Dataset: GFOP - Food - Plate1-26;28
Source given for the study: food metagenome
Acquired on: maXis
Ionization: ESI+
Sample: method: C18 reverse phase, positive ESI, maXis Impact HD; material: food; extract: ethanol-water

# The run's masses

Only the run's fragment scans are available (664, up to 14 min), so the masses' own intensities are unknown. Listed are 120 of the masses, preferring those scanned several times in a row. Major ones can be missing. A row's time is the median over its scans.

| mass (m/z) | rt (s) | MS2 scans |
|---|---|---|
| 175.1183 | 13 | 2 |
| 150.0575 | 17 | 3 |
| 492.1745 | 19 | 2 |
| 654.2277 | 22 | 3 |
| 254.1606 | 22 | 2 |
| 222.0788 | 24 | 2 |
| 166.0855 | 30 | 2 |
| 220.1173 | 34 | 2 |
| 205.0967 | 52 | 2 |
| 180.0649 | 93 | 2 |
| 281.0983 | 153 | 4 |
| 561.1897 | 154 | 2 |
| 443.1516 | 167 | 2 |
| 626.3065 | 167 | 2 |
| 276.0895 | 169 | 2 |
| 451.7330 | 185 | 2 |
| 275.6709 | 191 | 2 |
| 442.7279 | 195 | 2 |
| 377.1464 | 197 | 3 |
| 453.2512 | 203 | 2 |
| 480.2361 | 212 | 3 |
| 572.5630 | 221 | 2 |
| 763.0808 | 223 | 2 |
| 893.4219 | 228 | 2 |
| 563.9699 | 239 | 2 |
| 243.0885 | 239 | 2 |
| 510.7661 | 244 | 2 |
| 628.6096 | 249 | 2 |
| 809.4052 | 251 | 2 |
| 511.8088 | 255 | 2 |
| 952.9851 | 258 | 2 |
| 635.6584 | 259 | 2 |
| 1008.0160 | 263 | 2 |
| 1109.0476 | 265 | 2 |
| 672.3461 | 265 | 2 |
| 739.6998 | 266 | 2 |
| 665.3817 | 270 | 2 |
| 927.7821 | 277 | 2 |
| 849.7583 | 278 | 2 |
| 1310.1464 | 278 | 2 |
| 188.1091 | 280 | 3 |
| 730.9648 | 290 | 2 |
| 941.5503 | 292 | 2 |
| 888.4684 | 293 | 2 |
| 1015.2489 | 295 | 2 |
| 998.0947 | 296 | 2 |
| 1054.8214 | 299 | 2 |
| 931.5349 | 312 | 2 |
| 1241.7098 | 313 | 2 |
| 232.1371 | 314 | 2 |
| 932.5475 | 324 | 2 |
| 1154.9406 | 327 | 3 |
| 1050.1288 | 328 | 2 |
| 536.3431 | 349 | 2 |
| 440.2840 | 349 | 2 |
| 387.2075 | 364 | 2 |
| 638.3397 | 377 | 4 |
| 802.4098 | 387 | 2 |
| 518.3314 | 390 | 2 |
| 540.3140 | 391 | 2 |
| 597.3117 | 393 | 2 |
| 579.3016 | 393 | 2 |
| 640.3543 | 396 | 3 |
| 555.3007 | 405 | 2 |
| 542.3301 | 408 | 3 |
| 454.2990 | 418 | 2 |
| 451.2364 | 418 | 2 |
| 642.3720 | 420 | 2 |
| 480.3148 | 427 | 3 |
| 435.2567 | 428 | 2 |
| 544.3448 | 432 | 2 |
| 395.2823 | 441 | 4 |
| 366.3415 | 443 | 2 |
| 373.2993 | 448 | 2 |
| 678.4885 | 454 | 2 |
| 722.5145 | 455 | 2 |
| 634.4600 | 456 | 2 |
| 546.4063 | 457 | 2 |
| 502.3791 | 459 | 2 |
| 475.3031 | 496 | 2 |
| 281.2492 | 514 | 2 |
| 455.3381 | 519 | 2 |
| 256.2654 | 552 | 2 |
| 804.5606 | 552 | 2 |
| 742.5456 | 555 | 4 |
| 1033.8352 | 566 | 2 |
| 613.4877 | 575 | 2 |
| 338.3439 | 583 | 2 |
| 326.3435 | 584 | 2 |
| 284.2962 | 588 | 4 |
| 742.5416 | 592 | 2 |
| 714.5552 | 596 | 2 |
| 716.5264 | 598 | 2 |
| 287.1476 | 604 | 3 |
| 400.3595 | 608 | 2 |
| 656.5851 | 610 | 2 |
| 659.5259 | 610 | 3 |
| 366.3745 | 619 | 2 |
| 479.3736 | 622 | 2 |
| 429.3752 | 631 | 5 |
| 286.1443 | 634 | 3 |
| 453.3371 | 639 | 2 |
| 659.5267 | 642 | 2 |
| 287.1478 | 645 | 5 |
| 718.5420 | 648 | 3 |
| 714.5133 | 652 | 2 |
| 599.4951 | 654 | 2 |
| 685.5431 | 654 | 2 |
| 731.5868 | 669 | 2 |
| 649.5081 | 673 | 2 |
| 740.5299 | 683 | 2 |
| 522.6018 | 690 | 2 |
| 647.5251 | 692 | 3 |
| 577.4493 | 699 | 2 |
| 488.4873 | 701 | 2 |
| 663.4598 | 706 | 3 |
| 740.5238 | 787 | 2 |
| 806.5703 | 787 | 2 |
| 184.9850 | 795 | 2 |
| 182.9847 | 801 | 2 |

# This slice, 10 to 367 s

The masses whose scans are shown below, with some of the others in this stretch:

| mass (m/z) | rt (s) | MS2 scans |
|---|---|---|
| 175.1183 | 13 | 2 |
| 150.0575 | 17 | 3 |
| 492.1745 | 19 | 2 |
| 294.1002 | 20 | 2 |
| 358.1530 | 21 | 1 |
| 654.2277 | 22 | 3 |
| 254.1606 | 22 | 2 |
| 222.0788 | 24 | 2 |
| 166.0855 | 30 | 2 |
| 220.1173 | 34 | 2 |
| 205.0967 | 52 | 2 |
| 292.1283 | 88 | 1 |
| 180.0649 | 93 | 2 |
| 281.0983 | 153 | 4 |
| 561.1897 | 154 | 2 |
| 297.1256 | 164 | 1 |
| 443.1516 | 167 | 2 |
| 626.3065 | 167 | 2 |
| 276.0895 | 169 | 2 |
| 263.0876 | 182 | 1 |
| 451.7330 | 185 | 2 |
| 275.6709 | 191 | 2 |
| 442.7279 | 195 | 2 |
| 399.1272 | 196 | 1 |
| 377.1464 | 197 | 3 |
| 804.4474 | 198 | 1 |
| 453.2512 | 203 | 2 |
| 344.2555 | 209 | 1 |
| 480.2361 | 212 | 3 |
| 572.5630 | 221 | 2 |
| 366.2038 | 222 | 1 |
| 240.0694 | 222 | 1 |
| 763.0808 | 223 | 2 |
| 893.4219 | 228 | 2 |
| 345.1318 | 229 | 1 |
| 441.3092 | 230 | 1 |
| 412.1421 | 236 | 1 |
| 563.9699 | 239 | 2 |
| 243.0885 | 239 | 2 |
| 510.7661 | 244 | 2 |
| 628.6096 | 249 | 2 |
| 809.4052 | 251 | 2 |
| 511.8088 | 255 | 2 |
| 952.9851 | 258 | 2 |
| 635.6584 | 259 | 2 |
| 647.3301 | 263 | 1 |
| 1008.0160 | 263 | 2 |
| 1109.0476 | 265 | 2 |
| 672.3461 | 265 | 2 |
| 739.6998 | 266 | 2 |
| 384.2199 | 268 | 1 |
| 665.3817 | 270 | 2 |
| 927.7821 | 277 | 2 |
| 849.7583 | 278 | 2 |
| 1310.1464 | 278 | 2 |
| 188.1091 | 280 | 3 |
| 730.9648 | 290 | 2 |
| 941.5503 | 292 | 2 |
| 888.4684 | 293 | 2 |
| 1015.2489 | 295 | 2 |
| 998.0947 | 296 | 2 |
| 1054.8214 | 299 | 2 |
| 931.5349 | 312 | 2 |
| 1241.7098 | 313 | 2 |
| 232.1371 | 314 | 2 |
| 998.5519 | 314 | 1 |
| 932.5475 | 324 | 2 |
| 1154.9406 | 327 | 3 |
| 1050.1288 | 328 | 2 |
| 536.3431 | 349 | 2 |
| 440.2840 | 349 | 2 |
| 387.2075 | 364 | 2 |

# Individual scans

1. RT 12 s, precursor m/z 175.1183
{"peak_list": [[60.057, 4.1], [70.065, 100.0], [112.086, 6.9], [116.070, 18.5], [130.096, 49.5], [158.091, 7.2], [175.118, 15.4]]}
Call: [M+H]+ of C6H14N4O2, probably Arginine, NC(N)=NCCCC(N)C(=O)O.
Possible structures for C6H14N4O2 [M+H]+ (probability): Arginine, NC(N)=NCCCC(N)C(=O)O 0.85 | something else 0.15
Peak formulas, by exact mass: 175.118: C6H15N4O2+ (precursor) | 158.091: C6H12N3O2+ | 130.096: C5H12N3O+ | 116.070: C5H10NO2+ from *CCCC(N)C(=O)O | 112.086: C5H10N3+ | 70.065: C4H8N+

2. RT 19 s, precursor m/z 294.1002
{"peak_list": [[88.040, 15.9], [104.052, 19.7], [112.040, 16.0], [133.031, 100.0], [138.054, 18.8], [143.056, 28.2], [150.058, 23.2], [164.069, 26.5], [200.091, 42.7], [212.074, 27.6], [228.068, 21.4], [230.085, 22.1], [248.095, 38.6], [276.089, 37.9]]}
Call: Ion formula probably C11H20NO6S+.
Peak formulas, by exact mass: 276.089: C11H18NO5S+ | 248.095: C10H18NO4S+ | 230.085: C10H16NO3S+ | 228.068: C10H14NO3S+ | 212.074: C10H14NO2S+ | 200.091: C9H14NO4+ | 164.069: C9H10NO2+ | 150.058: C5H12NO2S+ | 138.054: C7H8NO2+ | 133.031: C5H9O2S+ | 112.040: C5H6NO2+ | 104.052: C4H10NS+ | 88.040: C3H6NO2+

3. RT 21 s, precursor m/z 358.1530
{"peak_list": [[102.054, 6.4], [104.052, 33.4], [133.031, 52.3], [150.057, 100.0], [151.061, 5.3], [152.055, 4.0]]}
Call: Ion formula probably C16H24NO8+. This scan alone may not settle the call. Much of the strong signal is not assigned to this ion.

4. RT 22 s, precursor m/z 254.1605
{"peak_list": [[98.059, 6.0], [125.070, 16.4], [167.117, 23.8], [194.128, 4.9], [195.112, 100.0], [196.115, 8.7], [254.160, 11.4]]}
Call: Tentatively Verpacamide A, NC(N)=NCCCC1NC(=O)C2CCCN2C1=O or a related isomer (C11H19N5O2, [M+H]+). Class: Carboxylic acids and derivatives.
Peak formulas, by exact mass: 254.160: C11H20N5O2+ (precursor) | 195.112: C10H15N2O2+ | 194.128: C10H16N3O+ | 167.117: C9H15N2O+ | 125.070: C6H9N2O+ | 98.059: C5H8NO+

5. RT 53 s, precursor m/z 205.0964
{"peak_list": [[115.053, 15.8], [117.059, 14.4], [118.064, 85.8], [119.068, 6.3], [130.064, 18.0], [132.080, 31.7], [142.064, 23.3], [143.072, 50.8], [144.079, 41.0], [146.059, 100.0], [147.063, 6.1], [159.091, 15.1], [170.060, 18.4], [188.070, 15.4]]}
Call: [M+H]+ of C11H12N2O2, probably Tryptophan, NC(Cc1c[nH]c2ccccc12)C(=O)O. Class: Indoles and derivatives.
Possible structures for C11H12N2O2 [M+H]+ (probability): Tryptophan, NC(Cc1c[nH]c2ccccc12)C(=O)O 0.72 | something else 0.28
Peak formulas, by exact mass: 188.070: C11H10NO2+ | 170.060: C11H8NO+ | 159.091: C10H11N2+ tryptophan immonium | 146.059: C9H8NO+ | 144.079: C10H10N+ | 142.064: C10H8N+ | 132.080: C9H10N+ from *Cc1c[nH]c2ccccc12 | 130.064: C9H8N+ indolylmethyl (quinolinium) | 118.064: C8H8N+ from *c1c[nH]c2ccccc12 | 115.053: C9H7+

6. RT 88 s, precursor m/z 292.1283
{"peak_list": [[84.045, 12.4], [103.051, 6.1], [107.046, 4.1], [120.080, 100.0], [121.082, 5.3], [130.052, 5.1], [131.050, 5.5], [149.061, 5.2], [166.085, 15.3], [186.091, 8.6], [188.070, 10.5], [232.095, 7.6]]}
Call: Ion formula probably C14H18N3O4+. This scan alone may not settle the call.
Possible structures for C14H17N3O4 [M+H]+ (probability): NC(CO)C(=O)NC(Cc1c[nH]c2ccccc12)C(=O)O 0.27 | something else 0.73
Peak formulas, by exact mass: 232.095: C13H14NO3+ | 188.070: C11H10NO2+ | 186.091: C12H12NO+ | 166.085: C9H12NO2+ | 149.061: C9H9O2+ | 131.050: C9H7O+ | 120.080: C8H10N+ | 107.046: C2H7N2O3+ | 103.051: C3H7N2O2+ | 84.045: C4H6NO+

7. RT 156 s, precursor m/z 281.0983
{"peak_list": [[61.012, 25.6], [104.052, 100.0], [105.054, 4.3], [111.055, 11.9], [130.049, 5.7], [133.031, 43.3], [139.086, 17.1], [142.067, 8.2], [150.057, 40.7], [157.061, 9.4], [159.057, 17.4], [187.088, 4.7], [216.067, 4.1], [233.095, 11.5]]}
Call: [M+H]+ of C10H20N2O3S2; probably H-met-met-oh, CSCCC(N)C(=O)NC(CCSC)C(=O)O or a near isomer. Class: Carboxylic acids and derivatives.
Peak formulas, by exact mass: 233.095: C9H17N2O3S+ | 216.067: C9H14NO3S+ | 187.088: C8H15N2OS+ | 159.057: C6H11N2OS+ | 157.061: C6H9N2O3+ | 150.057: C5H12NO2S+ | 142.067: C7H12NS+ | 139.086: C7H11N2O+ | 133.031: C5H9O2S+ | 130.049: C5H8NO3+ | 111.055: C5H7N2O+ | 104.052: C4H10NS+ | 61.012: C2H5S+

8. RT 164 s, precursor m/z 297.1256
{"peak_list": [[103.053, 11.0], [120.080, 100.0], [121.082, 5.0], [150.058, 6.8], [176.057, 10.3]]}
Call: Tentatively H-Phe-Met-OH, CSCCC(NC(=O)C(N)Cc1ccccc1)C(=O)O or a related isomer (C14H20N2O3S, [M+H]+).
Peak formulas, by exact mass: 150.058: C5H12NO2S+ | 120.080: C8H10N+ | 103.053: C8H7+

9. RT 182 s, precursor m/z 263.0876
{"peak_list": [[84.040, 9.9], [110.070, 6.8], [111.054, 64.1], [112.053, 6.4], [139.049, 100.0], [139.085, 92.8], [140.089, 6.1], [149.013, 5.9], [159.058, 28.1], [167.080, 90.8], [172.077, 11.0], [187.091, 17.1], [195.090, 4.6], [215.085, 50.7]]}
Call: Tentatively 3,6-bis(2-methylsulfanylethyl)piperazine-2,5-dione, CSCCC1NC(=O)C(CCSC)NC1=O or a related isomer (C10H18N2O2S2, [M+H]+).
Peak formulas, by exact mass: 215.085: C9H15N2O2S+ | 187.091: C8H15N2OS+ | 172.077: C8H14NOS+ | 167.080: C8H11N2O2+ | 159.058: C6H11N2OS+ | 139.085: C7H11N2O+ | 139.049: C6H7N2O2+ | 111.054: C5H7N2O+

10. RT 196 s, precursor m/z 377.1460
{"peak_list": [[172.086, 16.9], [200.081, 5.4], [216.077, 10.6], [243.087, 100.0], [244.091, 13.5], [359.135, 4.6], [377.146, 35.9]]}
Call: C17H20N4O6, seen as [M+H]+; assigned to Riboflavin, Cc1cc2nc3c(=O)[nH]c(=O)nc-3n(CC(O)C(O)C(O)CO)c2cc1C.
Possible structures for C17H20N4O6 [M+H]+ (probability): Riboflavin, Cc1cc2nc3c(=O)[nH]c(=O)nc-3n(CC(O)C(O)C(O)CO)c2cc1C 0.95 | something else 0.05
Peak formulas, by exact mass: 377.146: C17H21N4O6+ (precursor) | 359.135: C17H19N4O5+ | 216.077: C11H10N3O2+ | 200.081: C11H10N3O+ | 172.086: C10H10N3+

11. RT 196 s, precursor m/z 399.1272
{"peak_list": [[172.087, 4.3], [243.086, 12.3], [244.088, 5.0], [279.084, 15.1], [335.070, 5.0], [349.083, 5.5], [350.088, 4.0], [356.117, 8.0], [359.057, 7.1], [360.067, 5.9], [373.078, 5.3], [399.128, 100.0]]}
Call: Comes out with scan 10, and the two masses fit one molecule, C17H20N4O6, as [M+H]+ there and [M+Na]+ here. [M+Na]+ of C17H20N4O6; best candidate, uncertain: Riboflavin, Cc1cc2nc3c(=O)[nH]c(=O)nc-3n(CC(O)C(O)C(O)CO)c2cc1C.
Possible structures for C17H20N4O6 [M+Na]+ (probability): Riboflavin, Cc1cc2nc3c(=O)[nH]c(=O)nc-3n(CC(O)C(O)C(O)CO)c2cc1C 0.66 | Cc1cc(CC(O)C(O)C(O)CO)c2nc3[nH]c(=O)[nH]c(=O)c3nc2c1C 0.09 | Cc1ccc2c(nc3c(=O)[nH]c(=O)nc-3n2CC(O)C(O)C(O)CO)c1C 0.04 | Cc1cc2nc3[nH]c(=O)n(CC(O)C(O)C(O)CO)c(=O)c3nc2cc1C 0.04 | something else 0.17
Peak formulas, by exact mass: 399.128: C17H20N4NaO6+ (precursor) | 356.117: C16H19N3NaO5+ | 172.087: C10H10N3+

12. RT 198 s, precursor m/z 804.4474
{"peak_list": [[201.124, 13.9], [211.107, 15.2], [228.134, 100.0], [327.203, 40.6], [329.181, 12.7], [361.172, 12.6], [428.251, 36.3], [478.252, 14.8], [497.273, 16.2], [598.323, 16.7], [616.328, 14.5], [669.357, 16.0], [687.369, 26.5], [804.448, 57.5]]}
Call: Ion C34H62N9O13+, likely [M+H]+ of C34H61N9O13; structure open.
Possible structures for C34H61N9O13 [M+H]+ (probability): CC(NC(=O)C(NC(=O)C(CO)NC(=O)C(NC(=O)C(NC(=O)C(CCC(N)=O)NC(=O)C(N)C(C)C)C(C)C)C(C)O)C(C)O)C(=O)NC(C(=O)O)C(C)C (in silico) 0.13 | something else 0.87
Peak formulas, by exact mass: 804.448: C34H62N9O13+ (precursor) | 228.134: C10H18N3O3+ | 211.107: C10H15N2O3+ | 201.124: C9H17N2O3+

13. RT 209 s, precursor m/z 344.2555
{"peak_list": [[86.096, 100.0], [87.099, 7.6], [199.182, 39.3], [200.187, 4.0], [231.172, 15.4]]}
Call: Ion C17H34N3O4+, likely [M+H]+ of C17H33N3O4; structure open.
Possible structures for C17H33N3O4 [M+H]+ (probability): Ile-Ile-Val, CCC(C)C(N)C(=O)NC(C(=O)NC(C(=O)O)C(C)C)C(C)CC 0.18 | Leu-Ile-Val, CCC(C)C(NC(=O)C(N)CC(C)C)C(=O)NC(C(=O)O)C(C)C 0.07 | Ile-Leu-Val, CCC(C)C(N)C(=O)NC(CC(C)C)C(=O)NC(C(=O)O)C(C)C 0.07 | Leu-Leu-Val, CC(C)CC(N)C(=O)NC(CC(C)C)C(=O)NC(C(=O)O)C(C)C 0.05 | something else 0.63
Peak formulas, by exact mass: 199.182: C11H23N2O+ | 86.096: C5H12N+

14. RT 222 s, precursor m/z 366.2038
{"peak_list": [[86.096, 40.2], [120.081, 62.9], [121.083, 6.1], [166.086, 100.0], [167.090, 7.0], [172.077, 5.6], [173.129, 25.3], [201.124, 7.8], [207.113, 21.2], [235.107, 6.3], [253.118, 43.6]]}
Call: Ion C18H28N3O5+, likely [M+H]+ of C18H27N3O5; structure open.
Possible structures for C18H27N3O5 [M+H]+ (probability): Leu-Ser-Phe, CC(C)CC(N)C(=O)NC(CO)C(=O)NC(Cc1ccccc1)C(=O)O 0.21 | Ile-Ser-Phe, CCC(C)C(N)C(=O)NC(CO)C(=O)NC(Cc1ccccc1)C(=O)O 0.09 | something else 0.70
Peak formulas, by exact mass: 253.118: C12H17N2O4+ | 235.107: C12H15N2O3+ | 207.113: C11H15N2O2+ | 201.124: C9H17N2O3+ | 173.129: C8H17N2O2+ | 172.077: C11H10NO+ | 166.086: C9H12NO2+ | 120.081: C8H10N+ | 86.096: C5H12N+

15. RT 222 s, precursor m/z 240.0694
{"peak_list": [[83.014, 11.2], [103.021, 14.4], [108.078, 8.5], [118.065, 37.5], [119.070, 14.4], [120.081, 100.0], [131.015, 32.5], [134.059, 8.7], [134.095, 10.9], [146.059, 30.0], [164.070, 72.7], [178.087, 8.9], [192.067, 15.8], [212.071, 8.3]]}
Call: Ion formula probably C11H14NO3S+.
Possible structures for C11H13NO3S [M+H]+ (probability): CSCCC1C(=O)OCc2ccc(C=O)n21 0.10 | something else 0.90
Peak formulas, by exact mass: 212.071: C10H14NO2S+ | 178.087: C10H12NO2+ | 164.070: C9H10NO2+ | 146.059: C9H8NO+ | 134.095: C9H12N+ | 134.059: C8H8NO+ | 131.015: C5H7O2S+ | 120.081: C8H10N+ | 118.065: C8H8N+ | 103.021: C4H7OS+ | 83.014: C4H3O2+

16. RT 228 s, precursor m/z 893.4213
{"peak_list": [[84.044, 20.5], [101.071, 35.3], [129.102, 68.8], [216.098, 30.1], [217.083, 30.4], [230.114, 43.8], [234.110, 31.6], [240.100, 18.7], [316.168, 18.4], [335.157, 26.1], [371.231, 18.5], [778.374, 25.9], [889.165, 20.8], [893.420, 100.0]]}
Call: Ion formula probably C50H58N6NaO8+. Another ion of the same compound would help confirm this.
Peak formulas, by exact mass: 893.420: C50H58N6NaO8+ (precursor) | 129.102: C6H13N2O+ | 101.071: C4H9N2O+ | 84.044: C4H6NO+

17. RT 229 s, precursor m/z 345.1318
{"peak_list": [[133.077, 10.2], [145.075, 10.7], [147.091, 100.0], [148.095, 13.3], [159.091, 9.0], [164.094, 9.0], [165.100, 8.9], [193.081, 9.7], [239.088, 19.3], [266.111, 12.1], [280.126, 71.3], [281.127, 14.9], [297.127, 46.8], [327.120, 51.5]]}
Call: Ion formula probably C19H21O6+. This scan alone may not settle the call. Much of the strong signal is not assigned to this ion.

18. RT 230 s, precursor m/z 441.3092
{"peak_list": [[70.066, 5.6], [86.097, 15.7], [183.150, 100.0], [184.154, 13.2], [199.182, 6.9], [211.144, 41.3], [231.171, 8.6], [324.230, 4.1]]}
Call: Ion C22H41N4O5+, likely [M+H]+ of C22H40N4O5; structure open. This scan alone may not settle the call.
Peak formulas, by exact mass: 231.171: C11H23N2O3+ | 211.144: C11H19N2O2+ | 199.182: C11H23N2O+ | 183.150: C10H19N2O+ | 86.097: C5H12N+ | 70.066: C4H8N+

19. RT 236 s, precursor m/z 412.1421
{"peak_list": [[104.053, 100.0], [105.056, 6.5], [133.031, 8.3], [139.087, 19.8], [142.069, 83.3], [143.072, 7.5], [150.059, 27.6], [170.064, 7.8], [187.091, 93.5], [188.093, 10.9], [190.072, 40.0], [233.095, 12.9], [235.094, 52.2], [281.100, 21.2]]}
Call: [M+H]+ of C15H29N3O4S3; probably Met-Met-Met, CSCCC(N)C(=O)NC(CCSC)C(=O)NC(CCSC)C(=O)O or a near isomer.
Peak formulas, by exact mass: 281.100: C10H21N2O3S2+ | 235.094: C9H19N2OS2+ | 233.095: C9H17N2O3S+ | 190.072: C8H16NS2+ | 187.091: C8H15N2OS+ | 170.064: C8H12NOS+ | 150.059: C5H12NO2S+ | 142.069: C7H12NS+ | 139.087: C7H11N2O+ | 133.031: C5H9O2S+ | 104.053: C4H10NS+

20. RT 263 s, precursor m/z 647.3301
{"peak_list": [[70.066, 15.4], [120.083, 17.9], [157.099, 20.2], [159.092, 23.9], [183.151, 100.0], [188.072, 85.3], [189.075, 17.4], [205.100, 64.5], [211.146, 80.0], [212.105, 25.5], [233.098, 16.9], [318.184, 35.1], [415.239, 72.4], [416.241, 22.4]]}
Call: Ion C31H47N6O7S+, likely [M+H]+ of C31H46N6O7S; structure open. This scan alone may not settle the call.
Peak formulas, by exact mass: 183.151: C10H19N2O+ | 159.092: C10H11N2+ | 157.099: C12H13+ | 120.083: C5H14NS+ | 70.066: C4H8N+

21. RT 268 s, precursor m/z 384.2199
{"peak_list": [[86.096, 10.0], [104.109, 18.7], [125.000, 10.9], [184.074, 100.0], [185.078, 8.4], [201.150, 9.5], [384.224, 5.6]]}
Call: Tentatively the lipid LPC 8:0 (C16H34NO7P, [M+H]+).
Peak formulas, by exact mass: 201.150: C11H21O3+ | 125.000: C2H6O4P+ | 86.096: C5H12N+

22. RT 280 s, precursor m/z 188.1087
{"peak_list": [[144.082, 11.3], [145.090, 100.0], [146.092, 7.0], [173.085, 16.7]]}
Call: Ion formula probably C12H14NO+. This scan alone may not settle the call.
Peak formulas, by exact mass: 144.082: C10H10N+

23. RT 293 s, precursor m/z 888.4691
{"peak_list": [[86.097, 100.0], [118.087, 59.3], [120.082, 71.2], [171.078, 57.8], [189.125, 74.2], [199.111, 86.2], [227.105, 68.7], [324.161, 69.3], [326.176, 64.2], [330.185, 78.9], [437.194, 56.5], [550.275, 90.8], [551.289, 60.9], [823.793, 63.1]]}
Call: Ion formula probably C45H67KN7O9+. Another ion of the same compound would help confirm this.
Peak formulas, by exact mass: 120.082: C8H10N+ | 118.087: C5H12NO2+ | 86.097: C5H12N+

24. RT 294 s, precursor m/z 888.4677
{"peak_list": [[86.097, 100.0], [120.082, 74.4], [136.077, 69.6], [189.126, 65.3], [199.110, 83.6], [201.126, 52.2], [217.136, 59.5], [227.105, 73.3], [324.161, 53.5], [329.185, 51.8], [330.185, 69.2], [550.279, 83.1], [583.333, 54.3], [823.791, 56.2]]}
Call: Ion formula probably C45H67KN7O9+. Another ion of the same compound would help confirm this.
Peak formulas, by exact mass: 217.136: C13H22K+ | 201.126: C14H17O+ | 189.126: C13H17O+ | 136.077: C8H10NO+ | 120.082: C8H10N+ | 86.097: C5H12N+

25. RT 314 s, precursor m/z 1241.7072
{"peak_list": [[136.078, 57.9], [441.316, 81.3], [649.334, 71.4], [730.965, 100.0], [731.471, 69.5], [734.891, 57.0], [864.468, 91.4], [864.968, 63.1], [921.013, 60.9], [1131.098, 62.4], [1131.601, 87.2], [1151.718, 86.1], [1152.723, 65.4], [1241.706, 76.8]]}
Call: Ion formula probably C66H94N10NaO12+. Another ion of the same compound would help confirm this.

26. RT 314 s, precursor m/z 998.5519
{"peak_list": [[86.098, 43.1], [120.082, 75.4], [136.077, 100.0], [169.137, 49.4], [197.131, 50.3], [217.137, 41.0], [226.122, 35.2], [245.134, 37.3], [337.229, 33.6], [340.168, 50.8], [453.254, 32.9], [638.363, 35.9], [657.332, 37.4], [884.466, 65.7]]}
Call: Ion formula probably C51H72N11O10+.
Possible structures for C51H71N11O10 [M+H]+ (probability): Anacyclamide C8, CCC(C)C1NC(=O)C(C(C)C)NC(=O)C2CCCN2C(=O)C(Cc2ccccc2)NC(=O)C(CC(C)C)NC(=O)C(Cc2ccc(O)cc2)NC(=O)C(Cc2cnc[nH]2)NC(=O)C(CCC(N)=O)NC1=O 0.15 | something else 0.85
Peak formulas, by exact mass: 226.122: C15H16NO+ | 197.131: C15H17+ | 136.077: C8H10NO+ | 120.082: C8H10N+ | 86.098: C5H12N+

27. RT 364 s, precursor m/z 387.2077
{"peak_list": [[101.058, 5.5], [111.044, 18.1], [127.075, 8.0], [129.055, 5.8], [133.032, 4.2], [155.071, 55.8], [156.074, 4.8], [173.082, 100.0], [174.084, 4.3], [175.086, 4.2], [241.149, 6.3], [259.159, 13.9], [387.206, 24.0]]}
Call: [M+H]+ of C19H30O8; best candidate, uncertain: CC1(C)COC(=O)CCCCC(=O)OCCOC(=O)CCCCC(=O)OC1. Class: Carboxylic acids and derivatives.
Possible structures for C19H30O8 [M+H]+ (probability): CC1(C)COC(=O)CCCCC(=O)OCCOC(=O)CCCCC(=O)OC1 0.67 | something else 0.33
Peak formulas, by exact mass: 173.082: C8H13O4+ | 155.071: C8H11O3+ | 129.055: C6H9O3+ | 127.075: C7H11O2+ | 111.044: C6H7O2+ | 101.058: C5H9O2+

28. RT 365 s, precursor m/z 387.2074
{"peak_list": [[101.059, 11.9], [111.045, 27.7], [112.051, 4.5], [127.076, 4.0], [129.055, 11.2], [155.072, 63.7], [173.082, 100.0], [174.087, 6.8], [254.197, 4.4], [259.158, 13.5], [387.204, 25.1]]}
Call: [M+H]+ of C19H30O8; best candidate, uncertain: CC1(C)COC(=O)CCCCC(=O)OCCOC(=O)CCCCC(=O)OC1.
Possible structures for C19H30O8 [M+H]+ (probability): CC1(C)COC(=O)CCCCC(=O)OCCOC(=O)CCCCC(=O)OC1 0.67 | something else 0.33
Peak formulas, by exact mass: 387.204: C19H31O8+ (precursor) | 173.082: C8H13O4+ | 129.055: C6H9O3+ | 127.076: C7H11O2+ | 111.045: C6H7O2+ | 101.059: C5H9O2+

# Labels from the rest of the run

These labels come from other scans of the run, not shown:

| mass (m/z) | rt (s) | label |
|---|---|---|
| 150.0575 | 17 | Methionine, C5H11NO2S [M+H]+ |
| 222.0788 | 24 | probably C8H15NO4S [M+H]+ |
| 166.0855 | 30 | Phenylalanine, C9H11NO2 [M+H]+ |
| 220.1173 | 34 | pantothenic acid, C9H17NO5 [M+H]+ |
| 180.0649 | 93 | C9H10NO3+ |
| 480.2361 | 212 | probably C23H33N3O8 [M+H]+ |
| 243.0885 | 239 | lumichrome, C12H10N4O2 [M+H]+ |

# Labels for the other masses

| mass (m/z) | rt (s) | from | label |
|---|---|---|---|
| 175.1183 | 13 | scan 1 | likely Arginine, C6H14N4O2 [M+H]+ |
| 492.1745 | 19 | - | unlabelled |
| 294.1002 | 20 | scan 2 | tentatively C11H20NO6S+ |
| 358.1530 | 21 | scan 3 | tentatively C16H24NO8+ (the spectrum may be mixed) |
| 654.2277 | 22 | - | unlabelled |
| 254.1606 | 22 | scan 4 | tentatively Verpacamide A or an isomer, C11H19N5O2 [M+H]+ |
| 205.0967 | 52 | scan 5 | likely Tryptophan, C11H12N2O2 [M+H]+ |
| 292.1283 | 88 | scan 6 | tentatively C14H18N3O4+ |
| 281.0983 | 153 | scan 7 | likely H-met-met-oh or an isomer, C10H20N2O3S2 [M+H]+ |
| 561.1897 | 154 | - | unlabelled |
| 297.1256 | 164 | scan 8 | tentatively H-Phe-Met-OH or an isomer, C14H20N2O3S [M+H]+ |
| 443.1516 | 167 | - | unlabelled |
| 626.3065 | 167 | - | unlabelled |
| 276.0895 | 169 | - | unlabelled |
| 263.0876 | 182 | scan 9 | tentatively 3,6-bis(2-methylsulfanylethyl)piperazine-2,5-dione or an isomer, C10H18N2O2S2 [M+H]+ |
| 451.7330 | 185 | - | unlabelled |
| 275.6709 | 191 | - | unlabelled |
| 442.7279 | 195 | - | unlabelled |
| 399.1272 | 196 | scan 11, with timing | probably [M+Na]+ of the molecule that gives 377.1464 (Riboflavin) |
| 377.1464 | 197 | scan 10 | Riboflavin, C17H20N4O6 [M+H]+ |
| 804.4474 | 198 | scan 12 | probably C34H61N9O13 [M+H]+ |
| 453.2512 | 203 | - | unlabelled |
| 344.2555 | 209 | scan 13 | probably C17H33N3O4 [M+H]+ |
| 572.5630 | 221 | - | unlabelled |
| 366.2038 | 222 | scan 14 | probably C18H27N3O5 [M+H]+ |
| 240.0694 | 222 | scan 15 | tentatively C11H14NO3S+ |
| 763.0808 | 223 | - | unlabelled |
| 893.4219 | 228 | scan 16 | tentatively C50H58N6NaO8+ |
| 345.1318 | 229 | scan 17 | tentatively C19H21O6+ (the spectrum may be mixed) |
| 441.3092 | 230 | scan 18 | probably C22H40N4O5 [M+H]+ |
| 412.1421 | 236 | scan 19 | likely Met-Met-Met or an isomer, C15H29N3O4S3 [M+H]+ |
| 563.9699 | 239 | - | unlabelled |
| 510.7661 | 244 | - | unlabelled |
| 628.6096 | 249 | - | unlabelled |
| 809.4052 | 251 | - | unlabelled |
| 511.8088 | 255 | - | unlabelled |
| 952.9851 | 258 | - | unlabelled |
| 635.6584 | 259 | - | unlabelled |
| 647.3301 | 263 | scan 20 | probably C31H46N6O7S [M+H]+ |
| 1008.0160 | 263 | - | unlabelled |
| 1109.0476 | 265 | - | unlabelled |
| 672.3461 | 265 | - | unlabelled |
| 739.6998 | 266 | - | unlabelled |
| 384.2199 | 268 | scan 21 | tentatively LPC 8:0, C16H34NO7P [M+H]+ |
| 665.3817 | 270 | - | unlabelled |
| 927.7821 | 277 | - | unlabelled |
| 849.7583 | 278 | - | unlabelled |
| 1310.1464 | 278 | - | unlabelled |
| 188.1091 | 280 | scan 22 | tentatively C12H14NO+ |
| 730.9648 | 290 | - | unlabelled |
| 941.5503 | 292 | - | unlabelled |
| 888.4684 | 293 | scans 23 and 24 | tentatively C45H67KN7O9+ |
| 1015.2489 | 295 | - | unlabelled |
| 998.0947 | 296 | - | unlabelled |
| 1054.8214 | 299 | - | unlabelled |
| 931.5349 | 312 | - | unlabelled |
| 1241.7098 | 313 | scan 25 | tentatively C66H94N10NaO12+ |
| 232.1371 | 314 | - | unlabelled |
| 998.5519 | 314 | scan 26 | tentatively C51H72N11O10+ |
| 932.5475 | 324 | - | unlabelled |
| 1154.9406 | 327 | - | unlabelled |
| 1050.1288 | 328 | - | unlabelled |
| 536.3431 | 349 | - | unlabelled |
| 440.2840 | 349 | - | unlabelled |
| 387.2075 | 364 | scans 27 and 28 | tentatively CC1(C)COC(=O)CCCCC(=O)OCCOC(=O)CCCCC(=O)OC1, C19H30O8 [M+H]+, usually a lab contaminant |

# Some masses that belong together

- At 197 s, 2 masses probably come from one molecule, Riboflavin (C17H20N4O6): 377.1464 [M+H]+ and 399.1272 [M+Na]+.